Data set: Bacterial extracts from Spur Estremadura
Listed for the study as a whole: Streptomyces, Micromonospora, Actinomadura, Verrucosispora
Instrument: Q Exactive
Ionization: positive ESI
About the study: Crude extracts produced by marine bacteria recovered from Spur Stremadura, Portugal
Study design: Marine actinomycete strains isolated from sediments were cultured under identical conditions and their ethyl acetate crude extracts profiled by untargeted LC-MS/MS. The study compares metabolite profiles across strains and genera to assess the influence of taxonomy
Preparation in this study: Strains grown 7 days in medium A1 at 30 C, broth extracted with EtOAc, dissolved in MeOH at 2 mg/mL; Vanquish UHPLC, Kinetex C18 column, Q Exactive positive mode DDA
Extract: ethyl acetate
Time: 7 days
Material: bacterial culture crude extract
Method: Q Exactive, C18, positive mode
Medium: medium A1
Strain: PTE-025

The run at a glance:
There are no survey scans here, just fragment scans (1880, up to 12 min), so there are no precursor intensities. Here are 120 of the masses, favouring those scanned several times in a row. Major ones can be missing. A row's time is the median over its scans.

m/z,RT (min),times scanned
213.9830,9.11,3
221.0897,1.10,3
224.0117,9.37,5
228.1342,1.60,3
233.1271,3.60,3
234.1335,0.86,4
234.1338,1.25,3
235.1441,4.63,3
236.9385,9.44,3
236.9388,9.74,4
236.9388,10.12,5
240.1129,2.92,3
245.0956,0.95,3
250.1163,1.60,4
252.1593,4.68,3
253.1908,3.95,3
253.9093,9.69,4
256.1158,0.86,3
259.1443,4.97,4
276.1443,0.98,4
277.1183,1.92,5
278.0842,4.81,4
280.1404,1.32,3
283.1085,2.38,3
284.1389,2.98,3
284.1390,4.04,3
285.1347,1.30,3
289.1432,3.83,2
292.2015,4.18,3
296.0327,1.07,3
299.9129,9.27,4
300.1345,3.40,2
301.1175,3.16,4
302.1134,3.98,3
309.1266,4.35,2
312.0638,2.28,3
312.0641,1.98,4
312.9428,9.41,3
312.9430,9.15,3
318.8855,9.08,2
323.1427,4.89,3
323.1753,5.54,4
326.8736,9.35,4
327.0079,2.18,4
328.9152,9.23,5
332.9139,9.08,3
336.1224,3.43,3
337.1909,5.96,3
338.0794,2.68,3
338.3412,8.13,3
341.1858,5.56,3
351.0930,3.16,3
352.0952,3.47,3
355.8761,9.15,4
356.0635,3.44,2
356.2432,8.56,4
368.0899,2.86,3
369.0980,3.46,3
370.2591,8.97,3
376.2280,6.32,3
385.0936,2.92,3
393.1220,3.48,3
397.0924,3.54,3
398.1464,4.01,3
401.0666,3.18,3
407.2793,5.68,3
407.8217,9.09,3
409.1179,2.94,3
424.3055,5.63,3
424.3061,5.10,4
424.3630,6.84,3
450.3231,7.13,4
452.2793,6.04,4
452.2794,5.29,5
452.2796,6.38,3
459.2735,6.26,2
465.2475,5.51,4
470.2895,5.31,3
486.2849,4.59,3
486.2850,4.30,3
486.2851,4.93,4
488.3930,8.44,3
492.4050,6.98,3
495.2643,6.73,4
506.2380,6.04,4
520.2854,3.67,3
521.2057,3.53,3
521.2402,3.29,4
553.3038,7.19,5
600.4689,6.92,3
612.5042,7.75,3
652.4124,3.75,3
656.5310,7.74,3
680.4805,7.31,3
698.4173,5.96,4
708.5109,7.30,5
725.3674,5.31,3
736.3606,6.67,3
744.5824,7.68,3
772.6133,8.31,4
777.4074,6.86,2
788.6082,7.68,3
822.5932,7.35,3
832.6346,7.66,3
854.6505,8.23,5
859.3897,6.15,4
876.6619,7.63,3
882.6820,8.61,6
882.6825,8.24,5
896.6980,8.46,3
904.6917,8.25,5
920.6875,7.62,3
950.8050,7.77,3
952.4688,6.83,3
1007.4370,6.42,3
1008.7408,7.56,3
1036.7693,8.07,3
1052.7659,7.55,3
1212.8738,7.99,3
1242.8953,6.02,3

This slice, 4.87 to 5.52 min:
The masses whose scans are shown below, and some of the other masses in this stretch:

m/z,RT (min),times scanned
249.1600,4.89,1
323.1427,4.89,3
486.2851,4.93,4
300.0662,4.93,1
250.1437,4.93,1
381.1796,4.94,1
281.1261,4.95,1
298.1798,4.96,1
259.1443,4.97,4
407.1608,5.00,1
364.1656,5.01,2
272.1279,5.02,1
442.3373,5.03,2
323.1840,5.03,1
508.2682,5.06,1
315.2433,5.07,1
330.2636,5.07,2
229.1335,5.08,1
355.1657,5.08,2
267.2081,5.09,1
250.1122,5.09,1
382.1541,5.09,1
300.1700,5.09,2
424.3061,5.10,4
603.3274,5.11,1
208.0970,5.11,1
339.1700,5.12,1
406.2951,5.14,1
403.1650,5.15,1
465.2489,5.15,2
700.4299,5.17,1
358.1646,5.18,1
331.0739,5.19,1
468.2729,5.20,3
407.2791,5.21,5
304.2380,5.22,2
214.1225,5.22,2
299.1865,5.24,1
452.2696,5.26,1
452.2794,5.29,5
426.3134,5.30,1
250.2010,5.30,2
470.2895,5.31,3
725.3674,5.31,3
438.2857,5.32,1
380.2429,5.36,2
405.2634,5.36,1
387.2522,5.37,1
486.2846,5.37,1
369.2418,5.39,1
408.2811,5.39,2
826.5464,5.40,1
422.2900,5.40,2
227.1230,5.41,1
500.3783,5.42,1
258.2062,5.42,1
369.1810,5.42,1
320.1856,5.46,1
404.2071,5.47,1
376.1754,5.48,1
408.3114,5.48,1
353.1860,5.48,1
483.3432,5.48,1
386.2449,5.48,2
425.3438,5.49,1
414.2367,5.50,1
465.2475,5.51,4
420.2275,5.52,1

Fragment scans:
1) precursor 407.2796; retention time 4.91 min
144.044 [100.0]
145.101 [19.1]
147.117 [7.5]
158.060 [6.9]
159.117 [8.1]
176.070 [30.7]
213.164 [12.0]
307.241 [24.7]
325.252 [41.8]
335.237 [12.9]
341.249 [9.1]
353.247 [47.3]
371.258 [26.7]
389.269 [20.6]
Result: Likely formula C24H38O5 ([M+H]+, ion C24H39O5+). Confidence 0.93. Likely class: Steroids and steroid derivatives.
Possible structures for C24H38O5 [M+H]+ (probability):
- 3-alpha-7-beta-12-keto, CC(CCC(=O)O)C1CCC2C3C(O)CC4CC(O)CCC4(C)C3CC(=O)C12C 0.13
- CC(CCC(=O)O)C1CCC2C3CCC4CC(O)CCC4(C)C3C(O)C(=O)C12C 0.11
- 3alpha,9alpha-Dihydroxy-11-oxo-5beta-cholan-24-oic Acid, CC(CCC(=O)O)C1CCC2C3CCC4CC(O)CCC4(C)C3(O)C(=O)CC12C 0.05
- CC(CCC(=O)O)C1CC(=O)C2C3CCC4CC(O)CCC4(C)C3CC(O)C12C 0.03
- none of these 0.68
Peak assignments:
- 145.101 C11H13+
- 147.117 C11H15+
- 159.117 C12H15+
- 213.164 C16H21+
- 307.241 C23H31+
- 325.252 C23H33O+
- 335.237 C24H31O+
- 341.249 C23H33O2+
- 353.247 C24H33O2+ (3 H2O lost)
- 371.258 C24H35O3+ (2 H2O lost)
- 389.269 C24H37O4+ (H2O lost)

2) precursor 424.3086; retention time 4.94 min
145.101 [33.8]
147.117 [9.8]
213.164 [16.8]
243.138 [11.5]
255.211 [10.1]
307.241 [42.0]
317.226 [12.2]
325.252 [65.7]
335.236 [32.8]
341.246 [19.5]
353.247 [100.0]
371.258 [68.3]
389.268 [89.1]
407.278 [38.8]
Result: [M+NH4]+ of C24H38O5; probably 3-alpha-7-beta-12-keto, CC(CCC(=O)O)C1CCC2C3C(O)CC4CC(O)CCC4(C)C3CC(=O)C12C or a near isomer. Confidence 0.81. Likely class: Steroids and steroid derivatives.
Possible structures for C24H38O5 [M+NH4]+ (probability):
- 3-alpha-7-beta-12-keto, CC(CCC(=O)O)C1CCC2C3C(O)CC4CC(O)CCC4(C)C3CC(=O)C12C 0.44
- CC(CCC(=O)O)C1CCC2C3C(=O)C(O)C4CC(O)CCC4(C)C3CCC12C 0.05
- 3alpha,12beta-Dihydroxy-11-oxo-5beta-cholan-24-oic Acid, CC(CCC(=O)O)C1CCC2C3CCC4CC(O)CCC4(C)C3C(=O)C(O)C12C 0.04
- CC(CCC(=O)O)C1CCC2C3OC(=O)CC4CC(O)CCC4(C)C3CCC12C 0.03
- CC(CCC(=O)O)C1CC(=O)C2C3CCC4CC(O)CCC4(C)C3CC(O)C12C 0.03
- none of these 0.41
Peak assignments:
- 145.101 C11H13+
- 147.117 C11H15+
- 213.164 C16H21+
- 307.241 C23H31+
- 325.252 C23H33O+
- 335.236 C24H31O+
- 341.246 C23H33O2+
- 353.247 C24H33O2+
- 371.258 C24H35O3+ (2 H2O + NH3 lost)
- 389.268 C24H37O4+ (H2O + NH3 lost)
- 407.278 C24H39O5+ (NH3 lost)

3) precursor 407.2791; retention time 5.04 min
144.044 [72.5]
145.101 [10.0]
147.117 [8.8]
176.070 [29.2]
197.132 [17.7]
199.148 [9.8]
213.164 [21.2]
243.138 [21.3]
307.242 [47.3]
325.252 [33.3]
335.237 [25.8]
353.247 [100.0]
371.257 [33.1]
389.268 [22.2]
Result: [M+H]+ of C24H38O5, probably 3-alpha-7-beta-12-keto, CC(CCC(=O)O)C1CCC2C3C(O)CC4CC(O)CCC4(C)C3CC(=O)C12C. Confidence 0.72. Likely class: Steroids and steroid derivatives.
Possible structures for C24H38O5 [M+H]+ (probability):
- 3-alpha-7-beta-12-keto, CC(CCC(=O)O)C1CCC2C3C(O)CC4CC(O)CCC4(C)C3CC(=O)C12C 0.72
- none of these 0.28
Peak assignments:
- 145.101 C11H13+
- 147.117 C11H15+
- 197.132 C15H17+
- 199.148 C15H19+
- 213.164 C16H21+
- 307.242 C23H31+
- 325.252 C23H33O+
- 335.237 C24H31O+
- 353.247 C24H33O2+ (3 H2O lost)
- 371.257 C24H35O3+ (2 H2O lost)
- 389.268 C24H37O4+ (H2O lost)

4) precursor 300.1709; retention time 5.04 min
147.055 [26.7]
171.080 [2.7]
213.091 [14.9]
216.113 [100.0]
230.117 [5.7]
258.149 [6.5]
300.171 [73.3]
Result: Likely formula C17H21N3O2 ([M+H]+, ion C17H22N3O2+). Confidence 0.95. Likely class: Diazanaphthalenes.
Peak assignments:
- 147.055 C8H7N2O+
- 213.091 C14H13O2+ (C3H9N3 lost)
- 216.113 C12H14N3O+ (C5H8O lost)
- 230.117 C14H16NO2+ (C3H6N2 lost)
- 258.149 C16H20NO2+ (CH2N2 lost)
- 300.171 C17H22N3O2+ (precursor)

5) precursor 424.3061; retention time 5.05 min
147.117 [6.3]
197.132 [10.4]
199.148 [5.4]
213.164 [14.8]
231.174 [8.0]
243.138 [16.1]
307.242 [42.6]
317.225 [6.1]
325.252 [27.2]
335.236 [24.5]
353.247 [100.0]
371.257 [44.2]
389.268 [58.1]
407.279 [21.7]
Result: 3-alpha-7-beta-12-keto, CC(CCC(=O)O)C1CCC2C3C(O)CC4CC(O)CCC4(C)C3CC(=O)C12C or a close isomer (C24H38O5, [M+NH4]+). Confidence 0.93. Likely class: Steroids and steroid derivatives.
Possible structures for C24H38O5 [M+NH4]+ (probability):
- 3-alpha-7-beta-12-keto, CC(CCC(=O)O)C1CCC2C3C(O)CC4CC(O)CCC4(C)C3CC(=O)C12C 0.39
- none of these 0.61
Peak assignments:
- 147.117 C11H15+
- 197.132 C15H17+
- 199.148 C15H19+
- 213.164 C16H21+
- 231.174 C16H23O+
- 307.242 C23H31+
- 325.252 C23H33O+
- 335.236 C24H31O+
- 353.247 C24H33O2+
- 371.257 C24H35O3+ (2 H2O + NH3 lost)
- 389.268 C24H37O4+ (H2O + NH3 lost)
- 407.279 C24H39O5+ (NH3 lost)

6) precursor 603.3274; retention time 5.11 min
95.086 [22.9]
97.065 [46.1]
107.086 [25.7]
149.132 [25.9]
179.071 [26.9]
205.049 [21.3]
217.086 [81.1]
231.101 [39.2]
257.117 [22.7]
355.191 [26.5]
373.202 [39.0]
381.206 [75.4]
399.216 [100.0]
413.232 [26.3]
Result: Low-mass fragments fit 149.132 C11H17+, 107.086 C8H11+, 97.065 C6H9O+, 95.086 C7H11+.

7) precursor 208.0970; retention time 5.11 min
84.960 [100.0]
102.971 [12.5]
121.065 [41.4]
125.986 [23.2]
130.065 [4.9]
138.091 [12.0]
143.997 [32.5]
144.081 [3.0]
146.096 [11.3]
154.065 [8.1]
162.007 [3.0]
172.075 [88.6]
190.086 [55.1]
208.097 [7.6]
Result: Likely formula C11H13NO3 ([M+H]+, ion C11H14NO3+). A better scan would help confirm this. Confidence 0.90.
Possible structures for C11H13NO3 [M+H]+ (probability):
- 3-[N-(4-methylphenyl)carbamoyl]propanoic acid, Cc1ccc(NC(=O)CCC(=O)O)cc1 0.13
- none of these 0.87
Peak assignments:
- 121.065 C8H9O+ (C3H5NO2 lost)
- 130.065 C9H8N+ (C2H6O3 lost)
- 138.091 C8H12NO+ (C3H2O2 lost)
- 146.096 C10H12N+ (CH2O3 lost)
- 154.065 C11H8N+ (3 H2O lost)
- 172.075 C11H10NO+ (2 H2O lost)
- 190.086 C11H12NO2+ (H2O lost)
- 208.097 C11H14NO3+ (precursor)

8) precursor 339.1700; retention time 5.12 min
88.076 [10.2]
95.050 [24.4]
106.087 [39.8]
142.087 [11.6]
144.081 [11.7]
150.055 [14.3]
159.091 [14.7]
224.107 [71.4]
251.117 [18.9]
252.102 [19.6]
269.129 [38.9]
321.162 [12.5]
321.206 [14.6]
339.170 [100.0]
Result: Likely formula C20H22N2O3 ([M+H]+, ion C20H23N2O3+). Confidence 0.83.
Peak assignments:
- 88.076 C4H10NO+
- 95.050 C6H7O+
- 106.087 C4H12NO2+
- 142.087 C7H12NO2+
- 144.081 C10H10N+
- 150.055 C8H8NO2+
- 159.091 C10H11N2+
- 224.107 C15H14NO+
- 251.117 C16H15N2O+ (C4H8O2 lost)
- 252.102 C16H14NO2+ (C4H9NO lost)
- 269.129 C16H17N2O2+ (C4H6O lost)
- 321.162 C20H21N2O2+ (H2O lost)
- 339.170 C20H23N2O3+ (precursor)

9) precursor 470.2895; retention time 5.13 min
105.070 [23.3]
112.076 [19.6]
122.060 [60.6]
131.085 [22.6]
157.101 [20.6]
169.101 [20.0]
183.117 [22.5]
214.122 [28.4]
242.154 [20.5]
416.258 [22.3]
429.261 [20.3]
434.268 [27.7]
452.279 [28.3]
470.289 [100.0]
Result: Best ion formula, uncertain: C28H40NO5+. Confidence 0.88.
Peak assignments:
- 105.070 C8H9+
- 112.076 C6H10NO+
- 122.060 C7H8NO+
- 131.085 C10H11+
- 157.101 C12H13+
- 169.101 C13H13+
- 183.117 C14H15+
- 214.122 C14H16NO+
- 242.154 C16H20NO+
- 416.258 C28H34NO2+ (3 H2O lost)
- 434.268 C28H36NO3+ (2 H2O lost)
- 452.279 C28H38NO4+ (H2O lost)
- 470.289 C28H40NO5+ (precursor)

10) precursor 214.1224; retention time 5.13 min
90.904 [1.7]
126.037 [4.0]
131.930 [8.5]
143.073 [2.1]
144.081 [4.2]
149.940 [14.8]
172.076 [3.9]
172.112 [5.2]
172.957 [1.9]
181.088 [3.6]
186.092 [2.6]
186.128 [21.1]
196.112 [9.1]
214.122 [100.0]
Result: Ion formula C14H16NO+; adduct and structure open. Confidence 0.99.
Peak assignments:
- 143.073 C10H9N+•
- 144.081 C10H10N+ (C4H6O lost)
- 172.076 C11H10NO+ (C3H6 lost)
- 172.112 C12H14N+ (C2H2O lost)
- 181.088 C13H11N+•
- 186.092 C12H12NO+ (C2H4 lost)
- 186.128 C13H16N+ (CO lost)
- 196.112 C14H14N+ (H2O lost)
- 214.122 C14H16NO+ (precursor)

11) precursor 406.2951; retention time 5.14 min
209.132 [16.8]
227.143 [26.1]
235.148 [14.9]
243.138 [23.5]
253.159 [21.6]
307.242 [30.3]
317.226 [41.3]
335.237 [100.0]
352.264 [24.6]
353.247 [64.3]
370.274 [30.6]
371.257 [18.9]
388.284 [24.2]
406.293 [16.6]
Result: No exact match. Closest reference: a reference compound, CC(CCC(=O)OCCN)C1CCC2C3C(O)CC4CC(O)CCC4(C)C3CC(=O)C12C ([M+H]+ 450.3214), shifted by -44.0262 (-C2H4O). Formula C24H39NO4, [M+H]+. Treat the relationship as a lead only.
Peak assignments:
- 307.242 C23H31+
- 317.226 C24H29+
- 335.237 C24H31O+
- 352.264 C24H34NO+ (3 H2O lost)
- 353.247 C24H33O2+ (2 H2O + NH3 lost)
- 370.274 C24H36NO2+ (2 H2O lost)
- 371.257 C24H35O3+ (H2O + NH3 lost)
- 388.284 C24H38NO3+ (H2O lost)
- 406.293 C24H40NO4+ (precursor)

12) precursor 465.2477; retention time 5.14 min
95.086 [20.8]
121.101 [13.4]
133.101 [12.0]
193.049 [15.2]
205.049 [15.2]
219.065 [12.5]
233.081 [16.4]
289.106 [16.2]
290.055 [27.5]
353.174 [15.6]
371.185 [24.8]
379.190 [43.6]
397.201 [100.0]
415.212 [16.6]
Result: Likely formula C25H36O8 ([M+H]+, ion C25H37O8+). Confidence 0.90.
Peak assignments:
- 95.086 C7H11+
- 121.101 C9H13+
- 133.101 C10H13+
- 193.049 C10H9O4+
- 205.049 C11H9O4+
- 219.065 C12H11O4+
- 233.081 C13H13O4+
- 289.106 C16H17O5+
- 353.174 C22H25O4+
- 371.185 C22H27O5+
- 379.190 C24H27O4+
- 397.201 C24H29O5+
- 415.212 C24H31O6+

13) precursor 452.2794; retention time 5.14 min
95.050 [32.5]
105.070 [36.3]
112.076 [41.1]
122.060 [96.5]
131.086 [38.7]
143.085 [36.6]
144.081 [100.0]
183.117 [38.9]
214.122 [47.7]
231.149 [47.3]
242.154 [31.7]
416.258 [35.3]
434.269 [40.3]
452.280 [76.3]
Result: Best ion formula, uncertain: C28H38NO4+. Confidence 0.83.
Peak assignments:
- 95.050 C6H7O+
- 105.070 C8H9+
- 112.076 C6H10NO+
- 122.060 C7H8NO+
- 131.086 C10H11+
- 143.085 C11H11+
- 144.081 C10H10N+
- 183.117 C14H15+
- 214.122 C14H16NO+
- 242.154 C16H20NO+
- 416.258 C28H34NO2+ (2 H2O lost)
- 434.269 C28H36NO3+ (H2O lost)
- 452.280 C28H38NO4+ (precursor)

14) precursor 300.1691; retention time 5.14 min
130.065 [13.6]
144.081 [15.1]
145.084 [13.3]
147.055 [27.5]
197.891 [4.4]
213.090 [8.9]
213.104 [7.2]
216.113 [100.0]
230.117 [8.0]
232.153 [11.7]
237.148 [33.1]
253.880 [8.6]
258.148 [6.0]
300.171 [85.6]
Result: Likely formula C17H21N3O2 ([M+H]+, ion C17H22N3O2+). A better scan would help confirm this. Confidence 0.73.
Peak assignments:
- 130.065 C9H8N+
- 144.081 C10H10N+
- 147.055 C8H7N2O+
- 213.104 C13H13N2O+ (C4H9NO lost)
- 216.113 C12H14N3O+ (C5H8O lost)
- 230.117 C14H16NO2+ (C3H6N2 lost)
- 237.148 C12H19N3O2+•
- 300.171 C17H22N3O2+ (precursor)

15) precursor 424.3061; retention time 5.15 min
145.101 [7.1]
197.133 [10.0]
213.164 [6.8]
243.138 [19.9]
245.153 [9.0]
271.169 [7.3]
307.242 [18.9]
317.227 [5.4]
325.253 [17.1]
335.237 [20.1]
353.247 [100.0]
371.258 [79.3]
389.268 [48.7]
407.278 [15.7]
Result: [M+NH4]+ of C24H38O5; probably 3-alpha-7-beta-12-keto, CC(CCC(=O)O)C1CCC2C3C(O)CC4CC(O)CCC4(C)C3CC(=O)C12C or a near isomer. Confidence 0.82. Likely class: Steroids and steroid derivatives.
Possible structures for C24H38O5 [M+NH4]+ (probability):
- 3-alpha-7-beta-12-keto, CC(CCC(=O)O)C1CCC2C3C(O)CC4CC(O)CCC4(C)C3CC(=O)C12C 0.45
- CC(CCC(=O)O)C1CCC2C3C(=O)C(O)C4CC(O)CCC4(C)C3CCC12C 0.05
- 3alpha,12beta-Dihydroxy-11-oxo-5beta-cholan-24-oic Acid, CC(CCC(=O)O)C1CCC2C3CCC4CC(O)CCC4(C)C3C(=O)C(O)C12C 0.04
- CC(CCC(=O)O)C1CCC2C3OC(=O)CC4CC(O)CCC4(C)C3CCC12C 0.03
- CC(CCC(=O)O)C1CC(=O)C2C3CCC4CC(O)CCC4(C)C3CC(O)C12C 0.03
- none of these 0.40
Peak assignments:
- 145.101 C11H13+
- 197.133 C15H17+
- 213.164 C16H21+
- 307.242 C23H31+
- 325.253 C23H33O+
- 335.237 C24H31O+
- 353.247 C24H33O2+
- 371.258 C24H35O3+ (2 H2O + NH3 lost)
- 389.268 C24H37O4+ (H2O + NH3 lost)
- 407.278 C24H39O5+ (NH3 lost)

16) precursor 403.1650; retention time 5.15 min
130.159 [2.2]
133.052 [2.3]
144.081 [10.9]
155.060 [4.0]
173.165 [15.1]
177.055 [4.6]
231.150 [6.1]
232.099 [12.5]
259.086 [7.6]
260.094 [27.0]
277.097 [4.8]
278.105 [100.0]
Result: Tentative formulas, best first: C24H23N2O4+, score 0.63. The first would be C24H22N2O4 as [M+H]+. Under C24H23N2O4+: peaks explained: 277.097 C17H13N2O2+, 259.086 C17H11N2O+, 177.055 C10H9O3+, 155.060 C10H7N2+, 144.081 C10H10N+.

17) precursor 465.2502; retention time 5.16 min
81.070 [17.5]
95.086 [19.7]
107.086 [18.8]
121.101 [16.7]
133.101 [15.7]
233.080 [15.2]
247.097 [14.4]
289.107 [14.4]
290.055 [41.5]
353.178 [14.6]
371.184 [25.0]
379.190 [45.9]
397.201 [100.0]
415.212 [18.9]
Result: Likely formula C25H36O8 ([M+H]+, ion C25H37O8+). Confidence 0.89.
Peak assignments:
- 81.070 C6H9+
- 95.086 C7H11+
- 107.086 C8H11+
- 121.101 C9H13+
- 133.101 C10H13+
- 233.080 C13H13O4+
- 247.097 C14H15O4+
- 289.107 C16H17O5+
- 371.184 C22H27O5+
- 379.190 C24H27O4+
- 397.201 C24H29O5+
- 415.212 C24H31O6+

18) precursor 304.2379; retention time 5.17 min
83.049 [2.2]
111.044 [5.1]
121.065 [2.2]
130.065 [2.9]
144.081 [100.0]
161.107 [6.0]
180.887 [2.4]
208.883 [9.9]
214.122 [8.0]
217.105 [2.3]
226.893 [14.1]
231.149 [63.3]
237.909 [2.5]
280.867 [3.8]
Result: [M+NH4]+ of C18H26N2O; a weak lead is tryptamine-C8:0, CCCCCCCC(=O)NCCc1c[nH]c2ccccc12 or something close to it. Confidence 0.66.
Possible structures for C18H26N2O [M+NH4]+ (probability):
- tryptamine-C8:0, CCCCCCCC(=O)NCCc1c[nH]c2ccccc12 0.46
- none of these 0.54
Peak assignments:
- 144.081 C10H10N+
- 161.107 C10H13N2+
- 231.149 C14H19N2O+ (C4H11N lost)

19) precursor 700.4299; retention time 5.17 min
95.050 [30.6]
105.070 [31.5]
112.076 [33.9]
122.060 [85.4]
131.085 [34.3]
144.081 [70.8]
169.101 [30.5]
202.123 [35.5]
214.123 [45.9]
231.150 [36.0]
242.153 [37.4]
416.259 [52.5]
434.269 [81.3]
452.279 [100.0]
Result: Low-mass fragments fit 169.101 C13H13+, 144.081 C10H10N+, 131.085 C10H11+, 112.076 C6H10NO+, 105.070 C8H9+, 95.050 C6H7O+.

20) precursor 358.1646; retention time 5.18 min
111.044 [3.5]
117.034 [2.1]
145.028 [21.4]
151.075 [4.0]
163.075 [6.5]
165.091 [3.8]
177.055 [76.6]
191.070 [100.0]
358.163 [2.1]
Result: Ion formula C20H24NO5+; adduct and structure open. Confidence 1.00. Likely class: Cinnamic acids and derivatives.
Peak assignments:
- 145.028 C9H5O2+
- 163.075 C10H11O2+
- 177.055 C10H9O3+
- 191.070 C11H11O3+
- 358.163 C20H24NO5+ (precursor)

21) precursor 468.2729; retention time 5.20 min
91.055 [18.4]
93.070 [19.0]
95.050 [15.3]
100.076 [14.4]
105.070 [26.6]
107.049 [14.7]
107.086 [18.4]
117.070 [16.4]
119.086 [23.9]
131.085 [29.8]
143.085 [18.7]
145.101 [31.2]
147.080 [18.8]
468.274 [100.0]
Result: Ion formula C28H38NO5+; adduct and structure open. Confidence 0.99.
Possible structures for C28H39NO6 [M+H-H2O]+ (probability):
- Dracolactam B, CC1=CC=CC2OC(CC2O)C(O)C(O)C(C)C=CC=CC=CC(=O)NC(C)CC(O)C=CC=C1 0.10
- none of these 0.90
Peak assignments:
- 91.055 C7H7+
- 93.070 C7H9+
- 95.050 C6H7O+
- 100.076 C5H10NO+
- 105.070 C8H9+
- 107.049 C7H7O+
- 107.086 C8H11+
- 117.070 C9H9+
- 119.086 C9H11+
- 131.085 C10H11+
- 143.085 C11H11+
- 145.101 C11H13+
- 147.080 C10H11O+
- 468.274 C28H38NO5+ (precursor)

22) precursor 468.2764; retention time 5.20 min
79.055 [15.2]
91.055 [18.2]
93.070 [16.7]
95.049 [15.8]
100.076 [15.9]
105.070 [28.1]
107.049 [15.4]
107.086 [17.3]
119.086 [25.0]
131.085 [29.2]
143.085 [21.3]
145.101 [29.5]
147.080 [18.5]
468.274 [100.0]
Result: Ion formula C28H38NO5+; adduct and structure open. Confidence 0.99.
Possible structures for C28H39NO6 [M+H-H2O]+ (probability):
- Dracolactam B, CC1=CC=CC2OC(CC2O)C(O)C(O)C(C)C=CC=CC=CC(=O)NC(C)CC(O)C=CC=C1 0.10
- none of these 0.90
Peak assignments:
- 79.055 C6H7+
- 91.055 C7H7+
- 93.070 C7H9+
- 95.049 C6H7O+
- 100.076 C5H10NO+
- 105.070 C8H9+
- 107.049 C7H7O+
- 107.086 C8H11+
- 119.086 C9H11+
- 131.085 C10H11+
- 143.085 C11H11+
- 145.101 C11H13+
- 147.080 C10H11O+
- 468.274 C28H38NO5+ (precursor)

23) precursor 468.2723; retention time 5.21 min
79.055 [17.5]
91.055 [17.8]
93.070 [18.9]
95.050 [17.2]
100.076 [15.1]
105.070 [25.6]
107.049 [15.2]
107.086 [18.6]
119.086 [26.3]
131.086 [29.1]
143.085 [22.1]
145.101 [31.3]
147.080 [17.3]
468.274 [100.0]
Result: Ion formula C28H38NO5+; adduct and structure open. Confidence 0.99.
Possible structures for C28H39NO6 [M+H-H2O]+ (probability):
- Dracolactam B, CC1=CC=CC2OC(CC2O)C(O)C(O)C(C)C=CC=CC=CC(=O)NC(C)CC(O)C=CC=C1 0.10
- none of these 0.90
Peak assignments:
- 79.055 C6H7+
- 91.055 C7H7+
- 93.070 C7H9+
- 95.050 C6H7O+
- 100.076 C5H10NO+
- 105.070 C8H9+
- 107.049 C7H7O+
- 107.086 C8H11+
- 119.086 C9H11+
- 131.086 C10H11+
- 143.085 C11H11+
- 145.101 C11H13+
- 147.080 C10H11O+
- 468.274 C28H38NO5+ (precursor)

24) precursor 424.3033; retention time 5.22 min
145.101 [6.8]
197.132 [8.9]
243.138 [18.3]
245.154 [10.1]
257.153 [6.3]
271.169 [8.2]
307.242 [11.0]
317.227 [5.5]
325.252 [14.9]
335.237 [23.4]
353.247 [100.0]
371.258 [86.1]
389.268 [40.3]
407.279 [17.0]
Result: Ion formula C24H42NO5+; adduct and structure open. Confidence 1.00. Likely class: Steroids and steroid derivatives.
Peak assignments:
- 145.101 C11H13+
- 197.132 C15H17+
- 307.242 C23H31+
- 325.252 C23H33O+
- 335.237 C24H31O+
- 353.247 C24H33O2+
- 371.258 C24H35O3+ (2 H2O + NH3 lost)
- 389.268 C24H37O4+ (H2O + NH3 lost)
- 407.279 C24H39O5+ (NH3 lost)

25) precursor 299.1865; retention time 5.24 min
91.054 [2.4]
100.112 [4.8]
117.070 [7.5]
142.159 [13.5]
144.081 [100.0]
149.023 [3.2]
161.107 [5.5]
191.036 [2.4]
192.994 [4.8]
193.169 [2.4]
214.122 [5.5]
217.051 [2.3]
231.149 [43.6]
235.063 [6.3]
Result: Best ion formula, uncertain: C17H23N4O+. Confidence 0.61.
Peak assignments:
- 100.112 C6H14N+
- 117.070 C9H9+
- 144.081 C10H10N+
- 161.107 C10H13N2+
- 214.122 C14H16NO+ (C3H7N3 lost)
- 231.149 C14H19N2O+ (C3H4N2 lost)

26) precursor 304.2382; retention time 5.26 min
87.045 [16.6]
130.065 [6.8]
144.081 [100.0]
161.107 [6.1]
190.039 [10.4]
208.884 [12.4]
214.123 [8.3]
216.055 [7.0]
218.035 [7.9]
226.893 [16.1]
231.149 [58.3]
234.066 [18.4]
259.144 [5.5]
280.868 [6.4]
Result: [M+NH4]+ of C18H26N2O; a weak lead is tryptamine-C8:0, CCCCCCCC(=O)NCCc1c[nH]c2ccccc12 or something close to it. Confidence 0.63.
Possible structures for C18H26N2O [M+NH4]+ (probability):
- tryptamine-C8:0, CCCCCCCC(=O)NCCc1c[nH]c2ccccc12 0.44
- none of these 0.56
Peak assignments:
- 130.065 C9H8N+
- 144.081 C10H10N+
- 161.107 C10H13N2+
- 231.149 C14H19N2O+ (C4H11N lost)

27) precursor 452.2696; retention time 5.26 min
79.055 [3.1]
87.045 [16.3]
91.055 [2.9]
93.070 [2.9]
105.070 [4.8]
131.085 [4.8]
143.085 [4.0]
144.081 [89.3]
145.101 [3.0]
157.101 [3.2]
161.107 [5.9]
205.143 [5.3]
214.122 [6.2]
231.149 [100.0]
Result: Low-mass fragments fit 161.107 C10H13N2+, 144.081 C10H10N+, 87.045 C4H7O2+.

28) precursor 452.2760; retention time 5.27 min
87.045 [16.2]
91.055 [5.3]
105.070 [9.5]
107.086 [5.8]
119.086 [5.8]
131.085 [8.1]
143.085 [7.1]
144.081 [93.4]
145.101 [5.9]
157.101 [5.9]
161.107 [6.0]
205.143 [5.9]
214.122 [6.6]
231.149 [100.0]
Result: Tentative formulas, best first: C23H38N3O6+, score 0.25. Low-mass fragments fit 161.107 C10H13N2+, 157.101 C12H13+, 145.101 C11H13+, 144.081 C10H10N+, 143.085 C11H11+, 131.085 C10H11+, 119.086 C9H11+, 107.086 C8H11+, 105.070 C8H9+, 91.055 C7H7+, 87.045 C4H7O2+.

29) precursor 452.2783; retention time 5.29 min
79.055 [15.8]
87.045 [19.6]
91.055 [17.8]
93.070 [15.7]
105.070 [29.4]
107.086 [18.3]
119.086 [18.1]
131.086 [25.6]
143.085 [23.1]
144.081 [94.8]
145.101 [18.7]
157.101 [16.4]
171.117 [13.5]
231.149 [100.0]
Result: Best ion formula, uncertain: C28H38NO4+. A better scan would help confirm this. Confidence 0.88.
Peak assignments:
- 79.055 C6H7+
- 87.045 C4H7O2+
- 91.055 C7H7+
- 93.070 C7H9+
- 105.070 C8H9+
- 107.086 C8H11+
- 119.086 C9H11+
- 131.086 C10H11+
- 143.085 C11H11+
- 144.081 C10H10N+
- 145.101 C11H13+
- 157.101 C12H13+
- 171.117 C13H15+

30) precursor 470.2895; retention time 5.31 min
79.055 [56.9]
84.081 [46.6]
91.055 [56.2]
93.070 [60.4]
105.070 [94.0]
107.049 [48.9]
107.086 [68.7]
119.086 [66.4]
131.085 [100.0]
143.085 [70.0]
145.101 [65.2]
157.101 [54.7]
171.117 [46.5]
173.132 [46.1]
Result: [M+H]+ of C28H39NO5; a weak lead is CC1=CC=CC=CC(O)CC(O)C(O)C(O)C(C)C=CC=CC=CC(=O)NC(C)CC=CC=C1 or something close to it. Confidence 0.50.
Peak assignments:
- 79.055 C6H7+
- 84.081 C5H10N+
- 91.055 C7H7+
- 93.070 C7H9+
- 105.070 C8H9+
- 107.049 C7H7O+
- 107.086 C8H11+
- 119.086 C9H11+
- 131.085 C10H11+
- 143.085 C11H11+
- 145.101 C11H13+
- 157.101 C12H13+
- 171.117 C13H15+
- 173.132 C13H17+

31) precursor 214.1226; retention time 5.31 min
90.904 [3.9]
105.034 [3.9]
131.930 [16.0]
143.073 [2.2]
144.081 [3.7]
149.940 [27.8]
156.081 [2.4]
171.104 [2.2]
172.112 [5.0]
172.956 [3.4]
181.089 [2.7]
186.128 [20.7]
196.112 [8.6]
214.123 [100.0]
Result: Ion formula C14H16NO+; adduct and structure open. Possibly formed in the source.

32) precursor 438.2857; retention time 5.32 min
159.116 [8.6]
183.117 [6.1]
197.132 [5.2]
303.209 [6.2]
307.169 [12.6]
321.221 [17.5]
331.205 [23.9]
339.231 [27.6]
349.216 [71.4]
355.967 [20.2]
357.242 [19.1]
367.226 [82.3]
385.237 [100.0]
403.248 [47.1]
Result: Likely formula C24H36O6 ([M+NH4]+, ion C24H40NO6+). Confidence 0.95. Likely class: Steroids and steroid derivatives.
Peak assignments:
- 159.116 C12H15+
- 183.117 C14H15+
- 197.132 C15H17+
- 303.209 C23H27+
- 307.169 C21H23O2+
- 321.221 C23H29O+
- 339.231 C23H31O2+
- 349.216 C24H29O2+
- 357.242 C23H33O3+
- 367.226 C24H31O3+
- 385.237 C24H33O4+ (2 H2O + NH3 lost)
- 403.248 C24H35O5+ (H2O + NH3 lost)

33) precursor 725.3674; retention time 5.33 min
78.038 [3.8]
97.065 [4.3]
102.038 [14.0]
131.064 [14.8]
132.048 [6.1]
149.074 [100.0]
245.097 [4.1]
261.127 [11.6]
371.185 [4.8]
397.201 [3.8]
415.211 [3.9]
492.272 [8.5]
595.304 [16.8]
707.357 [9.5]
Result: Tentative formulas, best first: C36H57N2O11S+, score 0.13.

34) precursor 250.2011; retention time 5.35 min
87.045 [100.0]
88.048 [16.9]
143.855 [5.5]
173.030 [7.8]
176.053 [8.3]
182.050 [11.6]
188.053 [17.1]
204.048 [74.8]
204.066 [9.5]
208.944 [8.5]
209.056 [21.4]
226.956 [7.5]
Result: Best ion formula, uncertain: C12H28NO4+. Much of the strong signal is not assigned to this ion.

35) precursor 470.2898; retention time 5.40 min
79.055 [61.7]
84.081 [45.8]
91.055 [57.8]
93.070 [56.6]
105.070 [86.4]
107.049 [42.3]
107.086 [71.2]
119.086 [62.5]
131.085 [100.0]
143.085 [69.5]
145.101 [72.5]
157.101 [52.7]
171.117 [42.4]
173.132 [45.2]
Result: [M+H]+ of C28H39NO5; a weak lead is CC1=CC=CC=CC(O)CC(O)C(O)C(O)C(C)C=CC=CC=CC(=O)NC(C)CC=CC=C1 or something close to it. Confidence 0.50.
Peak assignments:
- 79.055 C6H7+
- 84.081 C5H10N+
- 91.055 C7H7+
- 93.070 C7H9+
- 105.070 C8H9+
- 107.049 C7H7O+
- 107.086 C8H11+
- 119.086 C9H11+
- 131.085 C10H11+
- 143.085 C11H11+
- 145.101 C11H13+
- 157.101 C12H13+
- 171.117 C13H15+
- 173.132 C13H17+

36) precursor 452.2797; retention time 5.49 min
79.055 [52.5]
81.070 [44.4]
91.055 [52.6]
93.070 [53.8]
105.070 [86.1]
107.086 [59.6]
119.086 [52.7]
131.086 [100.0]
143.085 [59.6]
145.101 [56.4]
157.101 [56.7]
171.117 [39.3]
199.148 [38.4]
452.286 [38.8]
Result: Elutes with scan 30, and the two masses fit one molecule, C28H39NO5, as [M+H]+ there and [M+H-H2O]+ here. That would make the ion C28H38NO4+.
Peak assignments:
- 79.055 C6H7+
- 81.070 C6H9+
- 91.055 C7H7+
- 93.070 C7H9+
- 105.070 C8H9+
- 107.086 C8H11+
- 119.086 C9H11+
- 131.086 C10H11+
- 143.085 C11H11+
- 145.101 C11H13+
- 157.101 C12H13+
- 171.117 C13H15+
- 199.148 C15H19+

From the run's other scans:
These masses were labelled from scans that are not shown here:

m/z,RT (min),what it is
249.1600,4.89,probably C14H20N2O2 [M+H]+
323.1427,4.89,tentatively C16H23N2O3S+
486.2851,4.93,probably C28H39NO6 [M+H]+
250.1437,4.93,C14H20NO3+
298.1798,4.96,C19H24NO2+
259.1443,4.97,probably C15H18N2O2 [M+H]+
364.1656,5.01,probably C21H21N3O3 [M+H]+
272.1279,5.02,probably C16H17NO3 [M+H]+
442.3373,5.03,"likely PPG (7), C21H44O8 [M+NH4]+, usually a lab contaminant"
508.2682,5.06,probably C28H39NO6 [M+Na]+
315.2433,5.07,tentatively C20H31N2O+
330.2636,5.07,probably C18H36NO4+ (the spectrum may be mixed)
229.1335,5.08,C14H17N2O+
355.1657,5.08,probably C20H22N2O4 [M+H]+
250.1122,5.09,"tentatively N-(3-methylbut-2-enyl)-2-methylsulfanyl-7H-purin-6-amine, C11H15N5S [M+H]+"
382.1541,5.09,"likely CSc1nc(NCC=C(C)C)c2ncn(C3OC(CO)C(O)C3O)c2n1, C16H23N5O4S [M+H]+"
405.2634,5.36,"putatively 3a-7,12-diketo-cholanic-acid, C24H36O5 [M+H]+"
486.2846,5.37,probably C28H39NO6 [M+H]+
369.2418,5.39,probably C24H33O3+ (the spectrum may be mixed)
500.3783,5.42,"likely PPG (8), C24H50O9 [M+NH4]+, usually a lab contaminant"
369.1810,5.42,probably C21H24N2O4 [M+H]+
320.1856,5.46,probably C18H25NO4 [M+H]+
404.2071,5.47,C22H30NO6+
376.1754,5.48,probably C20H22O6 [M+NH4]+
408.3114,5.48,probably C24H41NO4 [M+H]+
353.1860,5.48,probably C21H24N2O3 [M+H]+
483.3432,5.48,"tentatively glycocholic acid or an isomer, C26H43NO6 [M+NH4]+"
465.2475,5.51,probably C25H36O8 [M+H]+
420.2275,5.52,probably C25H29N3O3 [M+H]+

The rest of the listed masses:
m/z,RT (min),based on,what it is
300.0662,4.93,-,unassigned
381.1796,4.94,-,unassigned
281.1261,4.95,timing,probably [M+Na]+ of the molecule that gives 259.1443 (C15H18N2O2)
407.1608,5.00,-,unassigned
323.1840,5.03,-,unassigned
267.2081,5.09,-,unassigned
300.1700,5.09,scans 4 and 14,probably C17H21N3O2 [M+H]+
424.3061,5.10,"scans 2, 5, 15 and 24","likely 3-alpha-7-beta-12-keto or an isomer, C24H38O5 [M+NH4]+"
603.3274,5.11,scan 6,unassigned
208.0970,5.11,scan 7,probably C11H13NO3 [M+H]+
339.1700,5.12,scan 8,probably C20H22N2O3 [M+H]+
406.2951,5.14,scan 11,probably C24H39NO4 [M+H]+
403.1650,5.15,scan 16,unassigned
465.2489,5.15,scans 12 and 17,probably C25H36O8 [M+H]+
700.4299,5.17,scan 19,unassigned
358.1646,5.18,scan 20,C20H24NO5+
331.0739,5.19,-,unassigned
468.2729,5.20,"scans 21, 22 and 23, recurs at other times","C28H38NO5+ (perhaps background, or a peak's tail)"
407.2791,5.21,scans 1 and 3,"likely 3-alpha-7-beta-12-keto, C24H38O5 [M+H]+"
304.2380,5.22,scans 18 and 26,"tentatively tryptamine-C8:0 or an isomer, C18H26N2O [M+NH4]+"
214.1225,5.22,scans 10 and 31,C14H16NO+
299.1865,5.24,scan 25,tentatively C17H23N4O+
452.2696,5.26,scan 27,unassigned
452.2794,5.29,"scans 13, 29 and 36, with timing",probably [M+H-H2O]+ of the molecule that gives 470.2895 (C28H39NO5)
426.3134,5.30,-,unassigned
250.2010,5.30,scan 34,tentatively C12H28NO4+ (the spectrum may be mixed)
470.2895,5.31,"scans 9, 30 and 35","tentatively CC1=CC=CC=CC(O)CC(O)C(O)C(O)C(C)C=CC=CC=CC(=O)NC(C)CC=CC=C1 or an isomer, C28H39NO5 [M+H]+"
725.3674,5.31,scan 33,unassigned
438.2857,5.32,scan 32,probably C24H36O6 [M+NH4]+
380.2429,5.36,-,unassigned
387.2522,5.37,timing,"probably [M+H-H2O]+ of the molecule that gives 405.2634 (putatively 3a-7,12-diketo-cholanic-acid)"
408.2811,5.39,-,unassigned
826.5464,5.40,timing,"probably [2M+NH4]+ of the molecule that gives 405.2634 (putatively 3a-7,12-diketo-cholanic-acid)"
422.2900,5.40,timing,"probably [M+NH4]+ of the molecule that gives 405.2634 (putatively 3a-7,12-diketo-cholanic-acid)"
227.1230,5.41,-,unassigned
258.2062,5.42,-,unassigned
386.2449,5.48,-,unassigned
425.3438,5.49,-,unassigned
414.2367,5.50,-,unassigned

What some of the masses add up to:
- At 4.97 min, 2 masses probably come from one molecule, C15H18N2O2: 259.1443 [M+H]+ and 281.1261 [M+Na]+.
- At 5.31 min, 2 masses probably come from one molecule, tentatively CC1=CC=CC=CC(O)CC(O)C(O)C(O)C(C)C=CC=CC=CC(=O)NC(C)CC=CC=C1 or an isomer (C28H39NO5): 470.2895 [M+H]+ and 452.2794 [M+H-H2O]+.
- At 5.36 min, 4 masses probably come from one molecule, putatively 3a-7,12-diketo-cholanic-acid (C24H36O5): 405.2634 [M+H]+, 422.2900 [M+NH4]+, 387.2522 [M+H-H2O]+ and 826.5464 [2M+NH4]+.